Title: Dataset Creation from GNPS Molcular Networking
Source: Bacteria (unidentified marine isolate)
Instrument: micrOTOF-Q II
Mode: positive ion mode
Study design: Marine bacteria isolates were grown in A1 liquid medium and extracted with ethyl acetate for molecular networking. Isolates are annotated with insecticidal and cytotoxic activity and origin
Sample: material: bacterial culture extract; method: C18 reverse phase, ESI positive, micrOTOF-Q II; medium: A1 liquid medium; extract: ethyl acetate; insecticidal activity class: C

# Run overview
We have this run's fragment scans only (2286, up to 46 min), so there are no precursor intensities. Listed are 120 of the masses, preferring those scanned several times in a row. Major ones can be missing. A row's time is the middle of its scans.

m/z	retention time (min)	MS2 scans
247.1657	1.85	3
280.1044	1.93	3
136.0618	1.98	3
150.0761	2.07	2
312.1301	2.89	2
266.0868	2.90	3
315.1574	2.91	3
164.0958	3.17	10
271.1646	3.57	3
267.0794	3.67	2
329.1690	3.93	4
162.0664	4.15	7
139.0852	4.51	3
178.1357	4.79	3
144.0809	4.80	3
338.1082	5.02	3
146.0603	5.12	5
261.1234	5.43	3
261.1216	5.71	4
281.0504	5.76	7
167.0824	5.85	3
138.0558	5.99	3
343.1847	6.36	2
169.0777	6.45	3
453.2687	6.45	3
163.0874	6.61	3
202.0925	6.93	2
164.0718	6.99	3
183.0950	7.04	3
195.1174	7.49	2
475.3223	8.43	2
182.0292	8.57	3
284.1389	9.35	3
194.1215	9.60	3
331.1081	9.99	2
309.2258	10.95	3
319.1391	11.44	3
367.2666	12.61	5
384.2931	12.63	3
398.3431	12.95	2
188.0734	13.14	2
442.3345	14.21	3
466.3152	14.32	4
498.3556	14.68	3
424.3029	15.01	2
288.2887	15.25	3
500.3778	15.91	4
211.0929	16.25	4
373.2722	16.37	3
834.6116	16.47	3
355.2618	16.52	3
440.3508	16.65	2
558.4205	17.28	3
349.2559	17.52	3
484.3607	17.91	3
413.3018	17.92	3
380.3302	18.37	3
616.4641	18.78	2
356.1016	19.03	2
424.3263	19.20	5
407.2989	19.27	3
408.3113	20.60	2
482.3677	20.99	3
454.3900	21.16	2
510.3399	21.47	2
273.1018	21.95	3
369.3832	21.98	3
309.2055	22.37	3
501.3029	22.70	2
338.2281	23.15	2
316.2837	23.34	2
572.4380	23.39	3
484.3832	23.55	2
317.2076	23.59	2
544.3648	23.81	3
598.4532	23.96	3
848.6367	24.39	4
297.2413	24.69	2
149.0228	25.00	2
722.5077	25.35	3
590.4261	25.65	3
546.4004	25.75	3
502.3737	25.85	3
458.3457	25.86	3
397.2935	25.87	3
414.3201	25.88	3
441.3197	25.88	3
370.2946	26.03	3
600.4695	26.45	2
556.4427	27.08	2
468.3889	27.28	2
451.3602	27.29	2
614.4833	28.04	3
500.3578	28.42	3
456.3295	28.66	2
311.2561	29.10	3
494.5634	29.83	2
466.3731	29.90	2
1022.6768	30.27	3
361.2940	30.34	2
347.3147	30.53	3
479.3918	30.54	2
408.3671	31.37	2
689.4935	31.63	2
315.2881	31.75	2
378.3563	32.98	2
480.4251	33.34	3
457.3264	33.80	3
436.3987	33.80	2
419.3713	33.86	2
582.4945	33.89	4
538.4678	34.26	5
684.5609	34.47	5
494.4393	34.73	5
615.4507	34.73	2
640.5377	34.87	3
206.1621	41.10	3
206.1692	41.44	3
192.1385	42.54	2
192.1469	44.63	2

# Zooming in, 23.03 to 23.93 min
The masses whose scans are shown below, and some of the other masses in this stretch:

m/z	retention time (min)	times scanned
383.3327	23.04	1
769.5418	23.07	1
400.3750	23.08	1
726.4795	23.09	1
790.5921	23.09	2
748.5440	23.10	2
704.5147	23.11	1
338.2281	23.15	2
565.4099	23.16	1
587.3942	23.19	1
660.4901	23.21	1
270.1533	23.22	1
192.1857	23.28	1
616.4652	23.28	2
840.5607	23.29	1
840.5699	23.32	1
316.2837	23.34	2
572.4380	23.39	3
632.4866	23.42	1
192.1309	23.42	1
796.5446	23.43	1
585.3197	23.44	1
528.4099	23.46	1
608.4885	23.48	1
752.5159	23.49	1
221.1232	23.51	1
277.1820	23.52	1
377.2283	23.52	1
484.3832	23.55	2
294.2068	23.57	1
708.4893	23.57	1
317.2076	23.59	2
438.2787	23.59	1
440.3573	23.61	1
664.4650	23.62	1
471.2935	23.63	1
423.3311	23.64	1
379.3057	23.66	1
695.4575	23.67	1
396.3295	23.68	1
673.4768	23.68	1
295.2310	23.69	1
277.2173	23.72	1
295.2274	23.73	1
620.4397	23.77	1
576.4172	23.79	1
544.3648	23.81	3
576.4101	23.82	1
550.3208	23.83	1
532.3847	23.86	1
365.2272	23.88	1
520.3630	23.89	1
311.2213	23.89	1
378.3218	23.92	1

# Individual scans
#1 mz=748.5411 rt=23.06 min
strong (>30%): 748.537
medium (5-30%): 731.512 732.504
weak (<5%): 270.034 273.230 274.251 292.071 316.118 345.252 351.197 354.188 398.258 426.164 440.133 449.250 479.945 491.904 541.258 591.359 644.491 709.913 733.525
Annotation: Formula candidates: C42H74N3O8+ 0.18; C49H70N3O3+ 0.15. Precursor loses NH3 to 731.512.

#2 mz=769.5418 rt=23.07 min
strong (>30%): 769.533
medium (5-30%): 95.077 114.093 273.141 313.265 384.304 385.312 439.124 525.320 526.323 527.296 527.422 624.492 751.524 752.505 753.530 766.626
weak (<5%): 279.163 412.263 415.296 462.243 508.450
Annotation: Precursor loses NH3 to 752.505, H2O to 751.524. Small ions: 114.093 C6H12NO+.

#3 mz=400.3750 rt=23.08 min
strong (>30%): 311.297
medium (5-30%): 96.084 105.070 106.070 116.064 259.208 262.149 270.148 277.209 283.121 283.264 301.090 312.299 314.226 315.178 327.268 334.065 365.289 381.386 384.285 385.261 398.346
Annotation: Ion formula C24H50NO3+; adduct and structure open. This scan alone may not settle the call.

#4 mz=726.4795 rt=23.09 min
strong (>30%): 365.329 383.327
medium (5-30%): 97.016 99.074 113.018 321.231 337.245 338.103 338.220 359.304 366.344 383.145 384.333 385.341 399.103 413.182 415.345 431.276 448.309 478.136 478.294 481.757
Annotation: Formula candidates: C39H68NO11+ 0.14.

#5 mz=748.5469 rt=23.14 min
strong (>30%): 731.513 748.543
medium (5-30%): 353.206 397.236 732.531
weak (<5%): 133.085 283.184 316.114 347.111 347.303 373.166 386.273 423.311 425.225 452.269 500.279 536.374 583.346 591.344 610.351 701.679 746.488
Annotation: Formula candidates: C40H79NO9P+ 0.16. Precursor loses NH3 to 731.513.

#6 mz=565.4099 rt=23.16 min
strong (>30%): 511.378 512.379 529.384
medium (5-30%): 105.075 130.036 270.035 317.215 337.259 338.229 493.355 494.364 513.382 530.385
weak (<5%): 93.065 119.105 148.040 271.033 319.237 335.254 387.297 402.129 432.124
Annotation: Likely formula C33H56O7 ([M+H]+, ion C33H57O7+). Estimated probability 0.76.
Fragment ions: 529.384: C33H53O5+ | 511.378: C33H51O4+ | 493.355: C29H49O6+ | 337.259: C17H37O6+

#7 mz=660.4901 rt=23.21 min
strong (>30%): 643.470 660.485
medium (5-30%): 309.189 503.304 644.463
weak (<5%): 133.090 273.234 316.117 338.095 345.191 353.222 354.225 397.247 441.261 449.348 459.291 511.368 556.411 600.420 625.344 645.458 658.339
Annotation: Ion formula probably C32H70NO12+. This scan alone may not settle the call.

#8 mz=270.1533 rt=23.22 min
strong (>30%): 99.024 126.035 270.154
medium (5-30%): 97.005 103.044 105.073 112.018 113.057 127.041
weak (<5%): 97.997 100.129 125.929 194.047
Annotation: Ion formula probably C14H24NO2S+.

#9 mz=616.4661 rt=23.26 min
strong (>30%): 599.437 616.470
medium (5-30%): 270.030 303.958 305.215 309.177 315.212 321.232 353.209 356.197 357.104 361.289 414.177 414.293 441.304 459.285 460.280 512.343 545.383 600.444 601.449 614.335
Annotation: Formula candidates: C36H62N3O5+ 0.30. Precursor loses NH3 to 599.437.

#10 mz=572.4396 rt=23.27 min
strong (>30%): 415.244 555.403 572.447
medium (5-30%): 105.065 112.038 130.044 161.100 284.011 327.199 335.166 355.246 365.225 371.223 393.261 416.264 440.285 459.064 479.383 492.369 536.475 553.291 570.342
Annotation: Ion formula C28H62NO10+; adduct and structure open. This scan alone may not settle the call.

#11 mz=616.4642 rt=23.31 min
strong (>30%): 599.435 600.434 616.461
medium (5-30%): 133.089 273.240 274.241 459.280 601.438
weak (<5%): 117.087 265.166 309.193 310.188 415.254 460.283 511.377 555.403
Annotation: Ion formula C30H66NO11+; adduct and structure open. Estimated probability 0.99. Likely class: Organooxygen compounds.
Fragment ions: 616.461: C30H66NO11+ precursor | 600.434: C29H62NO11+ | 599.435: C30H63O11+ | 555.403: C28H59O10+ | 511.377: C26H55O9+ | 459.280: C20H43O11+ | 415.254: C18H39O10+ | 273.240: C16H33O3+

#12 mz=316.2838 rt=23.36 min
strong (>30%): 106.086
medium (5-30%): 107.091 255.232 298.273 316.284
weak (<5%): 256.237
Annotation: [M+H]+ of C18H37NO3; probably N,N-bis(2-hydroxyethyl)tetradecanamide, CCCCCCCCCCCCCC(=O)N(CCO)CCO or a near isomer. Estimated probability 0.73. Likely class: Fatty Acyls.
Fragment ions: 316.284: C18H38NO3+ precursor | 298.273: C18H36NO2+ | 255.232: C16H31O2+ | 106.086: C4H12NO2+

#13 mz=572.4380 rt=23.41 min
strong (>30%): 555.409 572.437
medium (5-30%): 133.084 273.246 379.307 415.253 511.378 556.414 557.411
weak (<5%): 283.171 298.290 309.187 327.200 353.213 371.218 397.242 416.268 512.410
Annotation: Likely formula C28H58O10 ([M+NH4]+, ion C28H62NO10+). Estimated probability 0.84. Likely class: Organooxygen compounds.
Fragment ions: 572.437: C28H62NO10+ precursor | 555.409: C28H59O10+ | 511.378: C26H55O9+ | 415.253: C18H39O10+ | 379.307: C20H43O6+ | 327.200: C14H31O8+ | 283.171: C12H27O7+ | 133.084: C6H13O3+
Chance of each structure for C28H58O10 [M+NH4]+: CCCCCCCCCCOCCOCCOCCOCCOCCOCCOCCOCCOCCO 49% | CC(C)CCCCCCCOCCOCCOCCOCCOCCOCCOCCOCCOCCO 4% | none of these 47%

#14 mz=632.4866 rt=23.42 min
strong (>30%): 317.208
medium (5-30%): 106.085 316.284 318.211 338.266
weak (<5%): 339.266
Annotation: Formula candidates: C33H66N3O8+ 0.16. Small ions: 106.085 C4H12NO2+.

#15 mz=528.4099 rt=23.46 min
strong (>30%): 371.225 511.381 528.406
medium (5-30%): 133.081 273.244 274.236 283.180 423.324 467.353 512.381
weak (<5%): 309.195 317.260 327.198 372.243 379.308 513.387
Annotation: Ion formula C26H58NO9+; adduct and structure open. Estimated probability 1.00. Likely class: Organooxygen compounds.
Fragment ions: 528.406: C26H58NO9+ precursor | 512.381: C25H54NO9+ | 511.381: C26H55O9+ | 467.353: C24H51O8+ | 371.225: C16H35O9+ | 274.236: C15H32NO3+

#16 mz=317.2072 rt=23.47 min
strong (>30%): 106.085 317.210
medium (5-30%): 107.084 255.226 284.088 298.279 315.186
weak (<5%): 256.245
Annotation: Formula candidates: C15H29N2O5+ 0.09. Small ions: 106.085 C4H12NO2+.

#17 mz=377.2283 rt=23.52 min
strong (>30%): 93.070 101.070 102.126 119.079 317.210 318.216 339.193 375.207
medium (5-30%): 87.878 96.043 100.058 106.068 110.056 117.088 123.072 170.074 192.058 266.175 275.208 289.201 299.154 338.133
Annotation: Small ions: 119.079 C4H11N2O2+, 102.126 C6H16N+, 101.070 C4H9N2O+, 93.070 C7H9+.

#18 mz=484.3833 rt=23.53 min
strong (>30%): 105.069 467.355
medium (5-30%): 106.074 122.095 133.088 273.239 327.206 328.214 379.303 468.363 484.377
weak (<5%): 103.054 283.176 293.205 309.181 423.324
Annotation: Likely formula C24H50O8 ([M+NH4]+, ion C24H54NO8+). Estimated probability 0.90. Likely class: Organooxygen compounds. This scan alone may not settle the call.
Fragment ions: 484.377: C24H54NO8+ precursor | 467.355: C24H51O8+ | 379.303: C20H43O6+ | 105.069: C8H9+
Chance of each structure for C24H50O8 [M+NH4]+: CCCCCCCCCCOCCOCCOCCOCCOCCOCCOCCO 39% | CC(C)CCCCCCCOCCOCCOCCOCCOCCOCCOCCO 8% | none of these 53%

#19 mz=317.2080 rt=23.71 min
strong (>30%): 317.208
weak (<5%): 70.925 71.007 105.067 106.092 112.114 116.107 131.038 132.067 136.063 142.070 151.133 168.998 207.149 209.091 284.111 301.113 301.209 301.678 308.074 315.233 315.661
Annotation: Ion formula C18H30NaO3+; adduct and structure open. This ion alone may not settle the call.

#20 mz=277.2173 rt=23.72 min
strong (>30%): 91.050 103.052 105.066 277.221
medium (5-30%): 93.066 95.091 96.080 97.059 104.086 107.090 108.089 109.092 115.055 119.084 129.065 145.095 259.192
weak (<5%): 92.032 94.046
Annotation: Likely formula C18H28O2 ([M+H]+, ion C18H29O2+). Much of the strong signal is not assigned to this ion.

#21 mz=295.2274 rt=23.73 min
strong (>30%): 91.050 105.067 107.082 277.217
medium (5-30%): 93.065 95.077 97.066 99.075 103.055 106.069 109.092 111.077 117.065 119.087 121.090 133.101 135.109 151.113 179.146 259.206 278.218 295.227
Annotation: Likely formula C18H30O3 ([M+H]+, ion C18H31O3+). Much of the strong signal is not assigned to this ion.

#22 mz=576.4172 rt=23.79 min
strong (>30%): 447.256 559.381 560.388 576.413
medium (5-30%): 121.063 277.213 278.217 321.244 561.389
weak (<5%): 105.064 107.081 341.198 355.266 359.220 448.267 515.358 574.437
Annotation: Tentatively Anapoe-X-114, CC(C)(C)CC(C)(C)c1ccc(OCCOCCOCCOCCOCCOCCOCCOCCO)cc1 (C30H54O9, [M+NH4]+). Estimated probability 0.61.
Fragment ions: 576.413: C30H58NO9+ precursor | 559.381: C30H55O9+ | 515.358: C28H51O8+ | 447.256: C22H39O9+ | 277.213: C18H29O2+ | 121.063: C8H9O+
Chance of each structure for C30H54O9 [M+NH4]+: Anapoe-X-114, CC(C)(C)CC(C)(C)c1ccc(OCCOCCOCCOCCOCCOCCOCCOCCO)cc1 61% | none of these 39%

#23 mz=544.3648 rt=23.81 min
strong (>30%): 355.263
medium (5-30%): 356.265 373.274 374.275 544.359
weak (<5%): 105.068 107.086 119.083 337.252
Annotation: Likely formula C32H46O6 ([M+NH4]+, ion C32H50NO6+). Estimated probability 0.76. Likely class: Steroids and steroid derivatives.
Fragment ions: 544.359: C32H50NO6+ precursor | 373.274: C24H37O3+ | 355.263: C24H35O2+ | 107.086: C8H11+

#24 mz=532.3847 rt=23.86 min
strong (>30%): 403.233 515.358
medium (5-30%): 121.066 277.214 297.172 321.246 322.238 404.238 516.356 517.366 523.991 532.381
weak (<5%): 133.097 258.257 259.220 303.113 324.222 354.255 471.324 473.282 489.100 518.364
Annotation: Ion formula C28H54NO8+; adduct and structure open. Estimated probability 0.91. Likely class: Benzene and substituted derivatives.
Fragment ions: 532.381: C28H54NO8+ precursor | 516.356: C27H50NO8+ | 515.358: C28H51O8+ | 403.233: C20H35O8+ | 277.214: C18H29O2+ | 121.066: C8H9O+

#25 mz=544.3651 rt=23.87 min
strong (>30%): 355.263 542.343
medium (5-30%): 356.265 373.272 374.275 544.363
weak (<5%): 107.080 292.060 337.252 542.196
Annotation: Likely formula C32H46O6 ([M+NH4]+, ion C32H50NO6+). Estimated probability 0.73. Likely class: Steroids and steroid derivatives.
Fragment ions: 544.363: C32H50NO6+ precursor | 373.272: C24H37O3+ | 355.263: C24H35O2+

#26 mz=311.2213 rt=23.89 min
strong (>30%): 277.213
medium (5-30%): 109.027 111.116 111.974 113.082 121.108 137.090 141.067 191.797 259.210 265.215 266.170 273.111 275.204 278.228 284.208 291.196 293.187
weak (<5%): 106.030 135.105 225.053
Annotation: Precursor loses CH2O2 to 265.215. Small ions: 111.116 C8H15+.

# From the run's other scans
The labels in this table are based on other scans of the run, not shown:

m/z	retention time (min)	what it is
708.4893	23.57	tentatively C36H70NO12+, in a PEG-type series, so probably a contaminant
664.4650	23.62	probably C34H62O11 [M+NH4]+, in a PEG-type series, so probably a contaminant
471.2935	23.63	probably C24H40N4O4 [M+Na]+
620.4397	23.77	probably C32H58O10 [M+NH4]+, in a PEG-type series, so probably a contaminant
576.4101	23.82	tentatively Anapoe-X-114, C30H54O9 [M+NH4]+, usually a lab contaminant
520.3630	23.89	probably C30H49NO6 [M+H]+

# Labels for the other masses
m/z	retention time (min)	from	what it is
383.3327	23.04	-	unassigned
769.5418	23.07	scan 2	unassigned
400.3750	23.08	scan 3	probably C24H50NO3+
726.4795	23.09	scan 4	unassigned
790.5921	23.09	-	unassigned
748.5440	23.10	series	likely an ethoxylated polymer, one of a series 44.026 Da apart in neutral mass
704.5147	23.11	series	likely an ethoxylated polymer, one of a series 44.026 Da apart in neutral mass
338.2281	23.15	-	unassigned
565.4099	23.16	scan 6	probably C33H56O7 [M+H]+
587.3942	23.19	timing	probably [M+Na]+ of the molecule that gives 565.4099 (C33H56O7)
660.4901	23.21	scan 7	tentatively C32H70NO12+, in a PEG-type series, so probably a contaminant
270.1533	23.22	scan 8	tentatively C14H24NO2S+
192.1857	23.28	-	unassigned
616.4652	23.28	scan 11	C30H66NO11+, in a PEG-type series, so probably a contaminant
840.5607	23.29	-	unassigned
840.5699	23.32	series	likely an ethoxylated polymer, one of a series 44.026 Da apart in neutral mass
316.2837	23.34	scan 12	likely N,N-bis(2-hydroxyethyl)tetradecanamide or an isomer, C18H37NO3 [M+H]+, usually a lab contaminant
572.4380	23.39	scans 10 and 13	probably C28H58O10 [M+NH4]+, in a PEG-type series, so probably a contaminant
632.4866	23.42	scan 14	unassigned
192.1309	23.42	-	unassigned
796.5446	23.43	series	likely an ethoxylated polymer, one of a series 44.026 Da apart in neutral mass
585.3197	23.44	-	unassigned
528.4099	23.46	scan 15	C26H58NO9+, in a PEG-type series, so probably a contaminant
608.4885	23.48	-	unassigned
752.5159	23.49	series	likely an ethoxylated polymer, one of a series 44.026 Da apart in neutral mass
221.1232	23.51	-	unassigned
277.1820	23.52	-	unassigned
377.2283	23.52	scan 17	unassigned
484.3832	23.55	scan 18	probably C24H50O8 [M+NH4]+, in a PEG-type series, so probably a contaminant
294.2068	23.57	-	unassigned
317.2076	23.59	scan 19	probably C18H30NaO3+
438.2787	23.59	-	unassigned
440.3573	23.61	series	likely an ethoxylated polymer, one of a series 44.026 Da apart in neutral mass
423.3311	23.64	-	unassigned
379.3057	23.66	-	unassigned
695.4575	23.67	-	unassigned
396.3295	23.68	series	likely an ethoxylated polymer, one of a series 44.026 Da apart in neutral mass
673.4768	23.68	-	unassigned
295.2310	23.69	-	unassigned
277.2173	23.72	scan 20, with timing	probably [M+H-H2O]+ of the molecule that gives 295.2274 (C18H30O3)
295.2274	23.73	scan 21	probably C18H30O3 [M+H]+ (the spectrum may be mixed)
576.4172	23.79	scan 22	tentatively Anapoe-X-114, C30H54O9 [M+NH4]+, usually a lab contaminant
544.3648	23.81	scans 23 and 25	probably C32H46O6 [M+NH4]+
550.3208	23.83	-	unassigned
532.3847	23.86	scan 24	C28H54NO8+, in a PEG-type series, so probably a contaminant
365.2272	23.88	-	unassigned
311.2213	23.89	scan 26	unassigned
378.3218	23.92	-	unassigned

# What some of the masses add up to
- At 23.16 min, 2 masses probably come from one molecule, C33H56O7: 565.4099 [M+H]+ and 587.3942 [M+Na]+.
- At 23.73 min, 2 masses probably come from one molecule, C18H30O3: 295.2274 [M+H]+ and 277.2173 [M+H-H2O]+.